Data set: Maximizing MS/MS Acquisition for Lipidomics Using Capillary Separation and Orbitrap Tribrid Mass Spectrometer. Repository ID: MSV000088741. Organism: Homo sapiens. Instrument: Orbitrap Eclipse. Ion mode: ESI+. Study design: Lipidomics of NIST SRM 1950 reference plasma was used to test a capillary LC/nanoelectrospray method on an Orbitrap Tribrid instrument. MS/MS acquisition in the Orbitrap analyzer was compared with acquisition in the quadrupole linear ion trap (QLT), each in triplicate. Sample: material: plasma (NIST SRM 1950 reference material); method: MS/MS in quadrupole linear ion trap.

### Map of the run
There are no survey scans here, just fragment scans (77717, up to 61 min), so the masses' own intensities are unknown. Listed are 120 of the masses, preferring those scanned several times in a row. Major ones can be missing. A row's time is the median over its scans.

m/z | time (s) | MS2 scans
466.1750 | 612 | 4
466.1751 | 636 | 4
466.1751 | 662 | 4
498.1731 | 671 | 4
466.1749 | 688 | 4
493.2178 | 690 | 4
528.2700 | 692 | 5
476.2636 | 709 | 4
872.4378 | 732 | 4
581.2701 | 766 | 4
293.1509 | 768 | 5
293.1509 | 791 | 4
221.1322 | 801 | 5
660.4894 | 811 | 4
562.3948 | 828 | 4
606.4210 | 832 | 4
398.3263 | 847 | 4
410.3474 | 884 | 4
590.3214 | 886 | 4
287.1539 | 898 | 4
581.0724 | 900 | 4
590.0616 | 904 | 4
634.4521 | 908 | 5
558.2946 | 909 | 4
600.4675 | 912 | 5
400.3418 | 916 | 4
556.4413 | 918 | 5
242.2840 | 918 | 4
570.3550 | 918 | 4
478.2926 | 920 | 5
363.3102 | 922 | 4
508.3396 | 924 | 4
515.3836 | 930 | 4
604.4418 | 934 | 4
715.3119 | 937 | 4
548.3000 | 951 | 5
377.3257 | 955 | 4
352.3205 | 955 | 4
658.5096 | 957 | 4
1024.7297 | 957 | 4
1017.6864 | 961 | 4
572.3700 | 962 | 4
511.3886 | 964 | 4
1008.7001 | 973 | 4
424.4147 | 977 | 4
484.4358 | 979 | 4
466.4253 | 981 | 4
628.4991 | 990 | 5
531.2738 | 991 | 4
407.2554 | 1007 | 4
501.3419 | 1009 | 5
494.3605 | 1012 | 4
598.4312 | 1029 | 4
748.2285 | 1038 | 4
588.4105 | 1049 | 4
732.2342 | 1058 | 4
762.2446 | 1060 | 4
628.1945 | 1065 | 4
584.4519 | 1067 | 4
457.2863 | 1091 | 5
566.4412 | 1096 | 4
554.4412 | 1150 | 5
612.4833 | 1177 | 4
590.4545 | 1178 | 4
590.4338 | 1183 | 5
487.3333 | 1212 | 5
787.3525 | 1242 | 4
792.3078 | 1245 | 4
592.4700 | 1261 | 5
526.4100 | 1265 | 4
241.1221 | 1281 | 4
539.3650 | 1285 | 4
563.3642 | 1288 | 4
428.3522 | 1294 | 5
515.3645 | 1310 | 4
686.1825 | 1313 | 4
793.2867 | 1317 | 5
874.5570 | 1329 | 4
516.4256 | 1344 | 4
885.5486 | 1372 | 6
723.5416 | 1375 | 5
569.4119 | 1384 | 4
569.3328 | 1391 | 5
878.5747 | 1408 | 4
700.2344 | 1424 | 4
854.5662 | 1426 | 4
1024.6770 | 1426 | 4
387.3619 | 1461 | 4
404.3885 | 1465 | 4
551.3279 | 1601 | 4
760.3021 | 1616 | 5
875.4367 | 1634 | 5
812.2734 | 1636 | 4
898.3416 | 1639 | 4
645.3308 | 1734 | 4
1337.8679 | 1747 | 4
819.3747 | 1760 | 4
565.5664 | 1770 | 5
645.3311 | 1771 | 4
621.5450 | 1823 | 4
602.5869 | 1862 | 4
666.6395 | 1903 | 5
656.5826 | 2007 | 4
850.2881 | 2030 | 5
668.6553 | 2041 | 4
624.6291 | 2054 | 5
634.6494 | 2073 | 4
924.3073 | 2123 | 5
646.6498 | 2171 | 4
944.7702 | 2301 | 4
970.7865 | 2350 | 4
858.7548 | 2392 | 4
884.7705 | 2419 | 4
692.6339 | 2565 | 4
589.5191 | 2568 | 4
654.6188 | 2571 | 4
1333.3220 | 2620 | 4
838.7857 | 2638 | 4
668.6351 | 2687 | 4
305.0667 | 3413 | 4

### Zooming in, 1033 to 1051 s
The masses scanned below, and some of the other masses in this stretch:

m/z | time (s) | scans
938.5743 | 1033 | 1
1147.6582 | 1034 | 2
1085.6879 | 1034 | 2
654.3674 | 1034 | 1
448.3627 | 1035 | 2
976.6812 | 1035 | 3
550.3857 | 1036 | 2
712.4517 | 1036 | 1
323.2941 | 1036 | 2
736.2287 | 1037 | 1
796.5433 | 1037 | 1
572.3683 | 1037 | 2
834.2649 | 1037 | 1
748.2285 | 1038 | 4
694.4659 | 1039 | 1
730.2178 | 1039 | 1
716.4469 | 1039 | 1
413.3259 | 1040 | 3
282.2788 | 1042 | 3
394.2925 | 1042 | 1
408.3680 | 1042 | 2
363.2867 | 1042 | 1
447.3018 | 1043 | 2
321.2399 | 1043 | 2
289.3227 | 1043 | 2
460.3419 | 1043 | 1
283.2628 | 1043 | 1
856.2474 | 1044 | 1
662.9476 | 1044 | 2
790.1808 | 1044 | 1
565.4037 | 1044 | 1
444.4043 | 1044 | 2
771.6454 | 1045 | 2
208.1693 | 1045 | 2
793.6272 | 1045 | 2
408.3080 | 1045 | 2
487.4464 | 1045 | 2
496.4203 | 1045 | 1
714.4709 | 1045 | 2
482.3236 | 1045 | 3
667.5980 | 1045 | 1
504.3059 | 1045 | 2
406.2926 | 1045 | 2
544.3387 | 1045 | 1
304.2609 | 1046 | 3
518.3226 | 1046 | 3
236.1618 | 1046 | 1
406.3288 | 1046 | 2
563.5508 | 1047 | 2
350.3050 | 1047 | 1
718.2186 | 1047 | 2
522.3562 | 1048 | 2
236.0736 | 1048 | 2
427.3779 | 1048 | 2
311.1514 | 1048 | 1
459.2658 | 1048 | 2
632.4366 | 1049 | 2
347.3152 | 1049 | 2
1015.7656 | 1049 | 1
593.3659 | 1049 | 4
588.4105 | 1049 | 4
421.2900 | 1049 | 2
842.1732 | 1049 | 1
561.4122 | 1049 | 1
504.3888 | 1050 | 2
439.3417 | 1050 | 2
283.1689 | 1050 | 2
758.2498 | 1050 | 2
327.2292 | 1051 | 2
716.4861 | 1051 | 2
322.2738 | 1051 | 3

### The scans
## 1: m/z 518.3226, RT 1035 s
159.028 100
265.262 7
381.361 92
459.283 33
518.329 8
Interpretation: Ion formula probably C24H50NNaO7P+. A better scan would help confirm this.

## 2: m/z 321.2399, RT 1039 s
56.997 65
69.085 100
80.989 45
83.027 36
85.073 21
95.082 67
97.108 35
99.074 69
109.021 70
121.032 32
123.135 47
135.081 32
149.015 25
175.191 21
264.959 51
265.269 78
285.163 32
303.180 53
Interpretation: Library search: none. No confident formula.

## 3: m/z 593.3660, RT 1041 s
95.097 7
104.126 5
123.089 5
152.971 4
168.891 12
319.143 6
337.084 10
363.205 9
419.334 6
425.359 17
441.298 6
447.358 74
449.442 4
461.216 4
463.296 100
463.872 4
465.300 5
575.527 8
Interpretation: Ion formula probably C31H54NaO9+. A better scan would help confirm this.

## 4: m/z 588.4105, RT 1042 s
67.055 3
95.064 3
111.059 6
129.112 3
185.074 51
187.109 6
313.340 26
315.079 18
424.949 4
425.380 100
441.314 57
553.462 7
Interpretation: Ion formula probably C31H58NO9+. Another ion of the same compound would help confirm this. Much of the strong signal is not assigned to this ion.

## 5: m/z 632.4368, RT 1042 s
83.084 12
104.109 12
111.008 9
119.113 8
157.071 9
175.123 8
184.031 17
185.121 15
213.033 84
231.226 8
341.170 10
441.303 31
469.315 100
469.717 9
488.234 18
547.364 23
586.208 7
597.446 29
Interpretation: Ion formula probably C33H62NO10+.
Peaks:
- m/z 469.315 C26H45O7+ (loss of C7H17NO3)
- m/z 441.303 C21H45O9+ (loss of C12H17NO)
- m/z 111.008 C5H3O3+

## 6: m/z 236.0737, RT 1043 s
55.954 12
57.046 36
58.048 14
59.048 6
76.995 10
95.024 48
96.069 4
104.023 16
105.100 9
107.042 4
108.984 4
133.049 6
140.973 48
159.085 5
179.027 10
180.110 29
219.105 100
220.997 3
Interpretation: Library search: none. No confident formula.

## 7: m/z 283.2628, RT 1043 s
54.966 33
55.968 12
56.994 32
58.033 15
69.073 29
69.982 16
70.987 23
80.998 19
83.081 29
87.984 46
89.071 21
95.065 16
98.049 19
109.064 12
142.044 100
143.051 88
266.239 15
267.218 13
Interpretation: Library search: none. No confident formula.

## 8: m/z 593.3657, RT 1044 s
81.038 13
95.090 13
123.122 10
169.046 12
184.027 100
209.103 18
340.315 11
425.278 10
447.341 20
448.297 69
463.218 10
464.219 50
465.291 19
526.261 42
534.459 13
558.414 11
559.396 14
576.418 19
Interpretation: Ion formula probably C31H54NaO9+. A better scan would help confirm this.

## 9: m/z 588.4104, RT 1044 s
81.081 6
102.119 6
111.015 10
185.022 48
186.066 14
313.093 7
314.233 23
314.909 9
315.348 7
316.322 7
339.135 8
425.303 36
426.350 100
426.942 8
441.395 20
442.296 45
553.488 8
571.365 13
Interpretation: Ion formula probably C31H58NO9+. Another ion of the same compound would help confirm this.

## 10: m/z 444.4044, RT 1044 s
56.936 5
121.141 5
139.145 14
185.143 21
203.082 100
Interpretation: Ion formula C26H54NO4+; adduct and structure open. A better scan would help confirm this. Much of the strong signal is not assigned to this ion.

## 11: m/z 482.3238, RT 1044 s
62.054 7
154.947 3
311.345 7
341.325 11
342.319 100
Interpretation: Ion formula C23H49NO7P+; adduct and structure open. A better scan would help confirm this.

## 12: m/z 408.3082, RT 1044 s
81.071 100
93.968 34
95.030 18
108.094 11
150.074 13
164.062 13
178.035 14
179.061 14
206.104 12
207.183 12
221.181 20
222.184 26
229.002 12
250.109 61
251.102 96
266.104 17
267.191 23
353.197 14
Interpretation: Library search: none. No confident formula.

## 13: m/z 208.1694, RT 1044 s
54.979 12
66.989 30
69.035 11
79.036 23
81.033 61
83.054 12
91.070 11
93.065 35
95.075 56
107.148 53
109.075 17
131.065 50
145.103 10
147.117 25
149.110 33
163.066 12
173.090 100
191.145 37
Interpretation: Ion formula probably C13H22NO+. Much of the strong signal is not assigned to this ion.

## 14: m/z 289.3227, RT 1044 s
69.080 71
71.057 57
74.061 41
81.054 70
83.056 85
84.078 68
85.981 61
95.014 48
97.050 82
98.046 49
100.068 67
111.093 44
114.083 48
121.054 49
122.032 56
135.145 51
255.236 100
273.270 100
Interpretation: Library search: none. No confident formula.

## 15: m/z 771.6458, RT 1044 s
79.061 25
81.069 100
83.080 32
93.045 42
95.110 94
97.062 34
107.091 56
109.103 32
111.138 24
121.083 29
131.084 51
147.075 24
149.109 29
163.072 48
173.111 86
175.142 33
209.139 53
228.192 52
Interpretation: A weak lead: HexCer 38:2;O2, C44H83NO8, [M+NH4]+. Much of the strong signal is not assigned to this ion.

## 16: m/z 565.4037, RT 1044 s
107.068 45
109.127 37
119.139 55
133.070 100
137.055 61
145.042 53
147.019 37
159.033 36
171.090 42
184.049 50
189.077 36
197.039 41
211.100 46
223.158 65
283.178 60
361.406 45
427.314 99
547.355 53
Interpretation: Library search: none. No confident formula.

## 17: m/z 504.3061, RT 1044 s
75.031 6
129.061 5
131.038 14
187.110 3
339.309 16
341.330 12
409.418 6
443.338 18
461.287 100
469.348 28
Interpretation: Likely the lipid LPE 18:0 (C23H48NO7P, [M+Na]+). A better scan would help confirm this.

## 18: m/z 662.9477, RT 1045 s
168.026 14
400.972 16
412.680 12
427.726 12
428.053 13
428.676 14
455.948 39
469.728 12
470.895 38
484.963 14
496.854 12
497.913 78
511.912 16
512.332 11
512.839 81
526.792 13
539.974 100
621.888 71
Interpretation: Reads as inorganic or metal-containing ion.

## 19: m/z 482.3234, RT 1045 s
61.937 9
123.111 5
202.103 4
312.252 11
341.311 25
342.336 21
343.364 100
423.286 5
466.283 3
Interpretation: Ion formula C23H49NO7P+; adduct and structure open. A better scan would help confirm this.

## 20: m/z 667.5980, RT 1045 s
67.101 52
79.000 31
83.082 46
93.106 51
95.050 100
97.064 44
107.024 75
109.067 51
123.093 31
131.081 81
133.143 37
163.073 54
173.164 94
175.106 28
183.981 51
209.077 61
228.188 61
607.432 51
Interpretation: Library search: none. No confident formula.

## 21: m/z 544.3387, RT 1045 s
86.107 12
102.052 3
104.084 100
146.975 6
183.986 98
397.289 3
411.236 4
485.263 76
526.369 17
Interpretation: Ion formula probably C28H51NO7P+. A better scan would help confirm this.

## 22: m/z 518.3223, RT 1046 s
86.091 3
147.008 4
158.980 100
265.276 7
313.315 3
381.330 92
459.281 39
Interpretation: Ion formula probably C24H50NNaO7P+. A better scan would help confirm this.

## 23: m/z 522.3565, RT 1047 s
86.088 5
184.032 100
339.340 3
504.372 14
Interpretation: Ion formula probably C26H53NO7P+. A better scan would help confirm this.

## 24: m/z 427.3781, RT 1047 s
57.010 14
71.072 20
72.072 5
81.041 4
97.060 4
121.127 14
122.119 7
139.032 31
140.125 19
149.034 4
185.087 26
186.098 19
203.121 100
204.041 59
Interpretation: Ion formula C26H51O4+; adduct and structure open. A better scan would help confirm this. Much of the strong signal is not assigned to this ion.

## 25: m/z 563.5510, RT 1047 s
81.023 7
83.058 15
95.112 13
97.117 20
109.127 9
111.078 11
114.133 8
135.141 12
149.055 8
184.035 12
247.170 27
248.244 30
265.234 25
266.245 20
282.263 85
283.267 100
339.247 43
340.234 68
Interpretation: Ion formula C36H71N2O2+; adduct and structure open. A better scan would help confirm this. Much of the strong signal is not assigned to this ion.

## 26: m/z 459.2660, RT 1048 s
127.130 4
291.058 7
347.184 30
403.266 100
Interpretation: Reads as siloxane background ion. A better scan would help confirm this.

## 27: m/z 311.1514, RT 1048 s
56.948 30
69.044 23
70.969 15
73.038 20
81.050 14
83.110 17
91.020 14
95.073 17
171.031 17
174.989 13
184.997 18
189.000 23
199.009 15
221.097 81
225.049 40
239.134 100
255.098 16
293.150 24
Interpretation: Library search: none. No confident formula.

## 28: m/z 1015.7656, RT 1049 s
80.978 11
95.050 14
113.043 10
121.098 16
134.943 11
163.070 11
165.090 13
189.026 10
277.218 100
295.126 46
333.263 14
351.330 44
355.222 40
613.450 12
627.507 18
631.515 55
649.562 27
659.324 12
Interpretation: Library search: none. No confident formula.

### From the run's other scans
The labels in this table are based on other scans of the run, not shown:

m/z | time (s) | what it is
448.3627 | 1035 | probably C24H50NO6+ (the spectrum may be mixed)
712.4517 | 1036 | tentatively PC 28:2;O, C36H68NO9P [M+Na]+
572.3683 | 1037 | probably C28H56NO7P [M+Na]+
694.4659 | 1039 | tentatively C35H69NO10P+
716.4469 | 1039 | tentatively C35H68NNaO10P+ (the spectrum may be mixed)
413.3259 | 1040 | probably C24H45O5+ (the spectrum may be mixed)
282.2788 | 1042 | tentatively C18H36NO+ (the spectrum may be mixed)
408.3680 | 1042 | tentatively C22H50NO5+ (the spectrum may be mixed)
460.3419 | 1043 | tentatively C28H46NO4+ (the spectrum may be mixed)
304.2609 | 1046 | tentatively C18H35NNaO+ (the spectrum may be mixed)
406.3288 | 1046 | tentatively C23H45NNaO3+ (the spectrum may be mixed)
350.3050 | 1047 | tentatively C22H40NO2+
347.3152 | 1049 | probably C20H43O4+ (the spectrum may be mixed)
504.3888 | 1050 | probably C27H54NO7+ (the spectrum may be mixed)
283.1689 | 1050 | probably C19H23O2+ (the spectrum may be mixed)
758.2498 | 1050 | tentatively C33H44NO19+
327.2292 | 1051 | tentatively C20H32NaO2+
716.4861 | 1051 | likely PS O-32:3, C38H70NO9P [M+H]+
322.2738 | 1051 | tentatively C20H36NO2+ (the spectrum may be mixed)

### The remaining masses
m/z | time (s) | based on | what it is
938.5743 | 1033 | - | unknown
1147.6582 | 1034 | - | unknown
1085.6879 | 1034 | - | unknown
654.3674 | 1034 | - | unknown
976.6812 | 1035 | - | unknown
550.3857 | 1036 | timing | probably [M+H]+ of the molecule that gives 572.3683 (C28H56NO7P)
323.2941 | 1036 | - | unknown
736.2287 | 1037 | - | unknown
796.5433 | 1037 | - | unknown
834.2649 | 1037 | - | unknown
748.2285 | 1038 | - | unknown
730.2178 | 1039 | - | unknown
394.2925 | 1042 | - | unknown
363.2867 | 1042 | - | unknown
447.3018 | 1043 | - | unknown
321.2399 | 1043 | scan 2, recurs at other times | unknown (perhaps background, or a peak's tail)
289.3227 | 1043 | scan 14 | unknown
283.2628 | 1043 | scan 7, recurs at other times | unknown (perhaps background, or a peak's tail)
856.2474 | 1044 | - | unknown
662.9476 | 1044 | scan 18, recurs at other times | probably an inorganic or metal-containing ion (perhaps background, or a peak's tail)
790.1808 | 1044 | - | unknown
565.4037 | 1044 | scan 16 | unknown
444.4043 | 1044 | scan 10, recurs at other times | probably C26H54NO4+ (the spectrum may be mixed) (perhaps background, or a peak's tail)
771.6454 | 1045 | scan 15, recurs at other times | tentatively HexCer 38:2;O2, C44H83NO8 [M+NH4]+ (the spectrum may be mixed) (perhaps background, or a peak's tail)
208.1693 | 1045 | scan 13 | tentatively C13H22NO+ (the spectrum may be mixed)
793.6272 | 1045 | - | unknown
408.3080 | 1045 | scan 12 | unknown
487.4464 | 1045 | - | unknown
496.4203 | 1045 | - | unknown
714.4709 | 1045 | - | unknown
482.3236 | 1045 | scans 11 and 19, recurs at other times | probably C23H49NO7P+ (perhaps background, or a peak's tail)
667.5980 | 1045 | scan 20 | unknown
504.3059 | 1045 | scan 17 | likely LPE 18:0, C23H48NO7P [M+Na]+
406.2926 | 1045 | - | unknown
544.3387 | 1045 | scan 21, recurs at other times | tentatively C28H51NO7P+ (perhaps background, or a peak's tail)
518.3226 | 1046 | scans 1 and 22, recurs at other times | tentatively C24H50NNaO7P+ (perhaps background, or a peak's tail)
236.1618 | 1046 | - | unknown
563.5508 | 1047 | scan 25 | probably C36H71N2O2+ (the spectrum may be mixed)
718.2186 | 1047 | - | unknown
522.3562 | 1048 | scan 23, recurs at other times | tentatively C26H53NO7P+ (perhaps background, or a peak's tail)
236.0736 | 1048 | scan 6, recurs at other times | unknown (perhaps background, or a peak's tail)
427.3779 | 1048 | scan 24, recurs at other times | probably C26H51O4+ (the spectrum may be mixed) (perhaps background, or a peak's tail)
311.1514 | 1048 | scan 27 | unknown
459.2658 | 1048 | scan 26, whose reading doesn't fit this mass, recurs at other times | unknown (perhaps background, or a peak's tail)
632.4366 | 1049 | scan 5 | tentatively C33H62NO10+
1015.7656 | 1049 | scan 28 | unknown
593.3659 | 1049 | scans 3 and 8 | tentatively C31H54NaO9+
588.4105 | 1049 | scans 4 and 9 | tentatively C31H58NO9+ (the spectrum may be mixed)
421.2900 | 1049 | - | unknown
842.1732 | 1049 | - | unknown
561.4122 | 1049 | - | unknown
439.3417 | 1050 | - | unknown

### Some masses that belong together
- At 1037 s, 2 masses probably come from one molecule, C28H56NO7P: 572.3683 [M+Na]+ and 550.3857 [M+H]+.